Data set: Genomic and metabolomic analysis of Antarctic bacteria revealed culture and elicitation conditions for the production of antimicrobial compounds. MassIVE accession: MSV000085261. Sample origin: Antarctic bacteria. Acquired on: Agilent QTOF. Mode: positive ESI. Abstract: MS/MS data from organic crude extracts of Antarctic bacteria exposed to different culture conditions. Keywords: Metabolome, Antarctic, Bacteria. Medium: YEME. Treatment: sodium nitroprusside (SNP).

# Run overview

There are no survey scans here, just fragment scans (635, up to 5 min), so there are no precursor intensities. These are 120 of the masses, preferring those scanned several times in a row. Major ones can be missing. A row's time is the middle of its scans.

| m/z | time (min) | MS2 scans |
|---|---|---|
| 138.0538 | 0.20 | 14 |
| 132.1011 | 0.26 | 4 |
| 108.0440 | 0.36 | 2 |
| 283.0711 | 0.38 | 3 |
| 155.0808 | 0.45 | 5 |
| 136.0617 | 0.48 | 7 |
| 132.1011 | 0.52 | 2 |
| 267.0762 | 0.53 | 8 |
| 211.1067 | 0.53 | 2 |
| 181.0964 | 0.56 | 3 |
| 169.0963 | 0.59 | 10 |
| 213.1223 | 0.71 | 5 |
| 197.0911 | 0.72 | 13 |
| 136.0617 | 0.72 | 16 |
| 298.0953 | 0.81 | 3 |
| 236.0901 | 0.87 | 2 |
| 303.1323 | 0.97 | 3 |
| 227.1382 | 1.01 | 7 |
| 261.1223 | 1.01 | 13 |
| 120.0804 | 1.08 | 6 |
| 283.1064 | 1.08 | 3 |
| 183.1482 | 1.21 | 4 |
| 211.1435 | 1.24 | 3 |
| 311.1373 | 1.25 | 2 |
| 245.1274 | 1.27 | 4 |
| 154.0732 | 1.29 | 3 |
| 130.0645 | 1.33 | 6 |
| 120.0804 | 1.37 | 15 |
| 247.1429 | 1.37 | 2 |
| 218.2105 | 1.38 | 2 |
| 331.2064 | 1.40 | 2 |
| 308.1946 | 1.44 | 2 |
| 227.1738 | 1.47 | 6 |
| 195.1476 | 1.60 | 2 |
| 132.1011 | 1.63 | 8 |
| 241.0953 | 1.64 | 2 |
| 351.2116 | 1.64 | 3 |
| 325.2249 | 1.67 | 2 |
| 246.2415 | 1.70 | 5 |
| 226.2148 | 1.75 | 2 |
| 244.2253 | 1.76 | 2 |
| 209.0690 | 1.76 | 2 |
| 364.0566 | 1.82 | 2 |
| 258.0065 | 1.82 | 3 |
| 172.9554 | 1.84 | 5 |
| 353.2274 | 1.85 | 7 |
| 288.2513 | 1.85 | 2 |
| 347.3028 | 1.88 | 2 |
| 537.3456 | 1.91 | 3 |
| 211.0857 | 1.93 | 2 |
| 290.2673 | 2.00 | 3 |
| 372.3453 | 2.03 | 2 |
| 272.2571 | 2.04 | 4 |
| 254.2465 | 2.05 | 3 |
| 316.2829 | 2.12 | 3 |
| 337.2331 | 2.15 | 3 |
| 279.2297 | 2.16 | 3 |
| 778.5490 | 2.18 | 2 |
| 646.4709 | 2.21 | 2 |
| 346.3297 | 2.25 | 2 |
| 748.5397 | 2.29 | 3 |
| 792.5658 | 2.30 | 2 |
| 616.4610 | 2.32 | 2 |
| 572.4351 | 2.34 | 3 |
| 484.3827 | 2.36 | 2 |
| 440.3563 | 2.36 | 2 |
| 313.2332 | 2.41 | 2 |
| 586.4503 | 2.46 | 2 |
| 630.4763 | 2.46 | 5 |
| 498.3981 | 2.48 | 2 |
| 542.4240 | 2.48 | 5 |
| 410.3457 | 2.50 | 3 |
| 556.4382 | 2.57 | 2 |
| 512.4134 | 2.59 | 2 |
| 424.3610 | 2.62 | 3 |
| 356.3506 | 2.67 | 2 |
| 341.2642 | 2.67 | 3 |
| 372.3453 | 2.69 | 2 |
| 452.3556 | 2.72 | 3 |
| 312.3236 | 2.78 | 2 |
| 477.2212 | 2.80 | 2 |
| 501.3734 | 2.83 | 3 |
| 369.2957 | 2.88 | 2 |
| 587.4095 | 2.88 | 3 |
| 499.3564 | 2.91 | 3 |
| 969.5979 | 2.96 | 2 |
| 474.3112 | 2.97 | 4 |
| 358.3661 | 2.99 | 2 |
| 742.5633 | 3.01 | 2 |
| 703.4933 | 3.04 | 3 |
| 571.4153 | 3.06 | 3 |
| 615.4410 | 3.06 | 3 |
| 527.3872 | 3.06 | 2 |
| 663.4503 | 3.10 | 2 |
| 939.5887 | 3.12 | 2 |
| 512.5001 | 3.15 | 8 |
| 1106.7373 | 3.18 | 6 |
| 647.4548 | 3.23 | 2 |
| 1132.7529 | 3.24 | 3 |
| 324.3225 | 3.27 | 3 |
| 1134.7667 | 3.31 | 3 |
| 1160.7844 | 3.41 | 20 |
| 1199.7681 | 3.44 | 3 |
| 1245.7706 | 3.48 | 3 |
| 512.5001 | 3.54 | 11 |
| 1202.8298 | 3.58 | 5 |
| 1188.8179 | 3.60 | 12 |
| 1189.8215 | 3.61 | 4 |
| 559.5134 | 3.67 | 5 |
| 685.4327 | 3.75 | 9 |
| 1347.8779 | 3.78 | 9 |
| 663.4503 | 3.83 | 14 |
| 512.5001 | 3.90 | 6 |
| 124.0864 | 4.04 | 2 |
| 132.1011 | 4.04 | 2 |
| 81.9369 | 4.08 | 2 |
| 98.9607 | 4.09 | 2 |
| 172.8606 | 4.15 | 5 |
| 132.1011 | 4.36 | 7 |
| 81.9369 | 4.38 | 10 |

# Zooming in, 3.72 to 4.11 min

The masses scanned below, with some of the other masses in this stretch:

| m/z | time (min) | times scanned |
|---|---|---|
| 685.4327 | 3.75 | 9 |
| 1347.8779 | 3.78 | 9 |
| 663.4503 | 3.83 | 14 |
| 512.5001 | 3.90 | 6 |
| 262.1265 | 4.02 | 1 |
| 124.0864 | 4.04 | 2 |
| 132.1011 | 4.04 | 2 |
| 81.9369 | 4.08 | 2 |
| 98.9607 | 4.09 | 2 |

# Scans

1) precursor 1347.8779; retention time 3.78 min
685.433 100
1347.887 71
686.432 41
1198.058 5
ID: The ion is C84H126NaO8P2+. Another ion of the same compound would help confirm this. Some main peaks are unassigned, so the spectrum may be mixed.

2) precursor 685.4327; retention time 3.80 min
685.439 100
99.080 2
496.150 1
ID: Tentatively Tris(2,4-di-tert-butylphenyl)phosphate, CC(C)(C)c1ccc(OP(=O)(Oc2ccc(C(C)(C)C)cc2C(C)(C)C)Oc2ccc(C(C)(C)C)cc2C(C)(C)C)c(C(C)(C)C)c1 (C42H63O4P, [M+Na]+). Another ion of the same compound would help confirm this.
Peaks:
- 685.439 = precursor
- 99.080 = C6H11O+

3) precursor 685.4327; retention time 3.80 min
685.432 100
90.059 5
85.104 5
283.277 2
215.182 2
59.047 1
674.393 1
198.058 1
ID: The ion is C42H63NaO4P+. Another ion of the same compound would help confirm this.

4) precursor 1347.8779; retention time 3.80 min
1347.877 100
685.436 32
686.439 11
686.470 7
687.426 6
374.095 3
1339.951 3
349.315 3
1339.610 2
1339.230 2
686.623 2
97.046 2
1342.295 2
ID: Comes out with scan 2, and together they fit one molecule, C42H63O4P, as [M+Na]+ there and [2M+Na]+ here. That would make the ion C84H126NaO8P2+.

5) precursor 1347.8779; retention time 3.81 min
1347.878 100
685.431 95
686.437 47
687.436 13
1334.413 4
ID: Comes out with scan 2, and the two masses fit one molecule, C42H63O4P, as [M+Na]+ there and [2M+Na]+ here. The ion is then C84H126NaO8P2+.

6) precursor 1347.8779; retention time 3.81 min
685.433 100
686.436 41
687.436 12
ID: Appears at about the same time as scan 2, and together they fit one molecule, C42H63O4P, as [M+Na]+ there and [2M+Na]+ here. The ion is then C84H126NaO8P2+.

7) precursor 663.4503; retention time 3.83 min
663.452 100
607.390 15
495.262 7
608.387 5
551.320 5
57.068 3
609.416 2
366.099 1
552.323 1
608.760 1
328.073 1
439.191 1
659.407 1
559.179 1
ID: Comes out with scan 2, and together they fit one molecule, C42H63O4P, as [M+Na]+ there and [M+H]+ here. The ion is then C42H64O4P+.
Peaks:
- 663.452 = precursor
- 607.390 = C38H56O4P+ (C4H8 lost)
- 495.262 = C30H40O4P+ (C12H24 lost)
Possible structures for C42H63O4P [M+H]+ (probability):
- 0.23 Tris(2,4-di-tert-butylphenyl)phosphate, CC(C)(C)c1ccc(OP(=O)(Oc2ccc(C(C)(C)C)cc2C(C)(C)C)Oc2ccc(C(C)(C)C)cc2C(C)(C)C)c(C(C)(C)C)c1
- 0.04 tris(2,6-ditert-butylphenyl) phosphate, CC(C)(C)c1cccc(C(C)(C)C)c1OP(=O)(Oc1c(C(C)(C)C)cccc1C(C)(C)C)Oc1c(C(C)(C)C)cccc1C(C)(C)C
- 0.03 tris[3,5-di(butan-2-yl)phenyl] phosphate, CCC(C)c1cc(OP(=O)(Oc2cc(C(C)CC)cc(C(C)CC)c2)Oc2cc(C(C)CC)cc(C(C)CC)c2)cc(C(C)CC)c1
- 0.70 something else

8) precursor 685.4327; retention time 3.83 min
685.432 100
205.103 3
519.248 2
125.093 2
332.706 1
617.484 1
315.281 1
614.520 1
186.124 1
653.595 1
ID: The ion is C42H63NaO4P+. Another ion of the same compound would help confirm this.

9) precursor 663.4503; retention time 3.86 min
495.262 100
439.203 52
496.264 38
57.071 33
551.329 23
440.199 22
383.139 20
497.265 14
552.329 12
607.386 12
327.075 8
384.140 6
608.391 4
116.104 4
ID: Elutes with scan 2, and together they fit one molecule, C42H63O4P, as [M+Na]+ there and [M+H]+ here. Likely Tris(2,4-di-tert-butylphenyl)phosphate, CC(C)(C)c1ccc(OP(=O)(Oc2ccc(C(C)(C)C)cc2C(C)(C)C)Oc2ccc(C(C)(C)C)cc2C(C)(C)C)c(C(C)(C)C)c1 (C42H63O4P, [M+H]+). Class: Organic phosphoric acids and derivatives.
Peaks:
- 607.386 = C38H56O4P+ (C4H8 lost)
- 551.329 = C34H48O4P+ (C8H16 lost)
- 495.262 = C30H40O4P+ (C12H24 lost)
- 439.203 = C26H32O4P+
- 383.139 = C22H24O4P+
- 327.075 = C18H16O4P+
- 57.071 = C4H9+ from *C(C)(C)C
Possible structures for C42H63O4P [M+H]+ (probability):
- 0.82 Tris(2,4-di-tert-butylphenyl)phosphate, CC(C)(C)c1ccc(OP(=O)(Oc2ccc(C(C)(C)C)cc2C(C)(C)C)Oc2ccc(C(C)(C)C)cc2C(C)(C)C)c(C(C)(C)C)c1
- 0.18 something else

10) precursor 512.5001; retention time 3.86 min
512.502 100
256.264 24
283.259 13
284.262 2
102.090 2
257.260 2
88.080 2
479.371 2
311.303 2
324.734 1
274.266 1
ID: The ion is C32H66NO3+. A better scan would help confirm this.
Peaks:
- 512.502 = precursor
- 256.264 = C16H34NO+
- 102.090 = C5H12NO+

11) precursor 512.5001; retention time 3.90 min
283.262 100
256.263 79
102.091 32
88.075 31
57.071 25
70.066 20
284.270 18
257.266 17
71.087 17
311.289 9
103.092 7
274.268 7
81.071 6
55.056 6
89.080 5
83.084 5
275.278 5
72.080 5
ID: The ion is C32H66NO3+. A better scan would help confirm this.
Peaks:
- 283.262 = C18H35O2+
- 256.263 = C16H34NO+
- 83.084 = C6H11+
- 81.071 = C6H9+
- 71.087 = C5H11+
- 57.071 = C4H9+

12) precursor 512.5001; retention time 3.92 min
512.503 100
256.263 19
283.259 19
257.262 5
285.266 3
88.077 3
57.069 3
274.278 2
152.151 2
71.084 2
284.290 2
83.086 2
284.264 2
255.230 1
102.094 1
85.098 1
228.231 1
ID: The ion is C32H66NO3+. A better scan would help confirm this.

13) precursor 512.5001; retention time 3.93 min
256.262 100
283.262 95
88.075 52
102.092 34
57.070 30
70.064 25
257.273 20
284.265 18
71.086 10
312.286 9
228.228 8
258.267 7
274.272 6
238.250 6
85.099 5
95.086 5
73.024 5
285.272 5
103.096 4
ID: The ion is C32H66NO3+. A better scan would help confirm this.
Peaks:
- 312.286 = C19H38NO2+
- 283.262 = C18H35O2+
- 274.272 = C16H36NO2+
- 256.262 = C16H34NO+
- 95.086 = C7H11+
- 71.086 = C5H11+
- 57.070 = C4H9+

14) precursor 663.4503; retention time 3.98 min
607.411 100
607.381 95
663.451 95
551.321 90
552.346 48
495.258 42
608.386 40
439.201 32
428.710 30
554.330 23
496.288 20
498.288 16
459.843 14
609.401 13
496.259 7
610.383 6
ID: Appears at about the same time as scan 2, and together they fit one molecule, C42H63O4P, as [M+Na]+ there and [M+H]+ here. That would make the ion C42H64O4P+.

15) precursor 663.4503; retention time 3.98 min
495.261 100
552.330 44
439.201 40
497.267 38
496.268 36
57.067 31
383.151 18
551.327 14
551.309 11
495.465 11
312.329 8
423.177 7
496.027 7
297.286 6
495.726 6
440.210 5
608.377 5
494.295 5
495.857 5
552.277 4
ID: Elutes with scan 2, and the two masses fit one molecule, C42H63O4P, as [M+Na]+ there and [M+H]+ here. So this ion is probably C42H64O4P+.
Peaks:
- 551.327 = C34H48O4P+ (C8H16 lost)
- 495.261 = C30H40O4P+ (C12H24 lost)
- 439.201 = C26H32O4P+
Possible structures for C42H63O4P [M+H]+ (probability):
- 0.15 Tris(2,4-di-tert-butylphenyl)phosphate, CC(C)(C)c1ccc(OP(=O)(Oc2ccc(C(C)(C)C)cc2C(C)(C)C)Oc2ccc(C(C)(C)C)cc2C(C)(C)C)c(C(C)(C)C)c1
- 0.09 tris(2,6-ditert-butylphenyl) phosphate, CC(C)(C)c1cccc(C(C)(C)C)c1OP(=O)(Oc1c(C(C)(C)C)cccc1C(C)(C)C)Oc1c(C(C)(C)C)cccc1C(C)(C)C
- 0.07 tris(2,3-ditert-butylphenyl) phosphate, CC(C)(C)c1cccc(OP(=O)(Oc2cccc(C(C)(C)C)c2C(C)(C)C)Oc2cccc(C(C)(C)C)c2C(C)(C)C)c1C(C)(C)C
- 0.69 something else

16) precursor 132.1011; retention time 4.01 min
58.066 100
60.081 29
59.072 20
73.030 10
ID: C6H14NO2+; most likely C6H13NO2 as [M+H]+. No structure assigned.
Peaks:
- 60.081 = C3H10N+ (C3H4O2 lost)
- 58.066 = C3H8N+ (C3H6O2 lost)
Possible structures for C6H13NO2 [M+H]+ (probability):
- 0.11 Alanine betaine, CC(C(=O)[O-])[N+](C)(C)C
- 0.89 something else

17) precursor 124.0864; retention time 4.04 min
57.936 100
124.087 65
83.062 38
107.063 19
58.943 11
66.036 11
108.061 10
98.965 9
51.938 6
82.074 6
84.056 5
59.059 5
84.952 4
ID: Ion formula probably C6H10N3+. Some main peaks are unassigned, so the spectrum may be mixed.

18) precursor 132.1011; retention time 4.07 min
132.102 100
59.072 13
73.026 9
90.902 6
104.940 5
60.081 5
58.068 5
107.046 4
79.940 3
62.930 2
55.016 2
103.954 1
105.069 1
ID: Ion formula probably C6H14NO2+.

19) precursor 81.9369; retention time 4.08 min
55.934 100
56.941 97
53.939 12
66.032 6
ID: Reads as inorganic or metal-containing ion.

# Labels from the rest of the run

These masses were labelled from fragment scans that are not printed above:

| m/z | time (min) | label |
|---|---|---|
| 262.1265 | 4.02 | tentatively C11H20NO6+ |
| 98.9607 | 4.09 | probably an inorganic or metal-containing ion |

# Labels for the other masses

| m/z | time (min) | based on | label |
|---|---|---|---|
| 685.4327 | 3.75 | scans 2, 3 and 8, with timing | probably [M+Na]+ of the molecule that gives 663.4503 (likely Tris(2,4-di-tert-butylphenyl)phosphate), usually a lab contaminant |
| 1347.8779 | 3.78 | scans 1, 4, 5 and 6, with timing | probably [2M+Na]+ of the molecule that gives 663.4503 (likely Tris(2,4-di-tert-butylphenyl)phosphate), usually a lab contaminant |
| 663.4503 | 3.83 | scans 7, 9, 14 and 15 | likely Tris(2,4-di-tert-butylphenyl)phosphate, C42H63O4P [M+H]+, usually a lab contaminant |
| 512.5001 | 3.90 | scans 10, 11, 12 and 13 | probably C32H66NO3+ |
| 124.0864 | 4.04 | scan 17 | tentatively C6H10N3+ (the spectrum may be mixed) |
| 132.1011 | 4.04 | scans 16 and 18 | probably C6H13NO2 [M+H]+ |
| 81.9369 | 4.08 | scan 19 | probably an inorganic or metal-containing ion |

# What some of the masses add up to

- At 3.83 min, 3 masses probably come from one molecule, likely Tris(2,4-di-tert-butylphenyl)phosphate (C42H63O4P), usually a lab contaminant: 663.4503 [M+H]+, 685.4327 [M+Na]+ and 1347.8779 [2M+Na]+.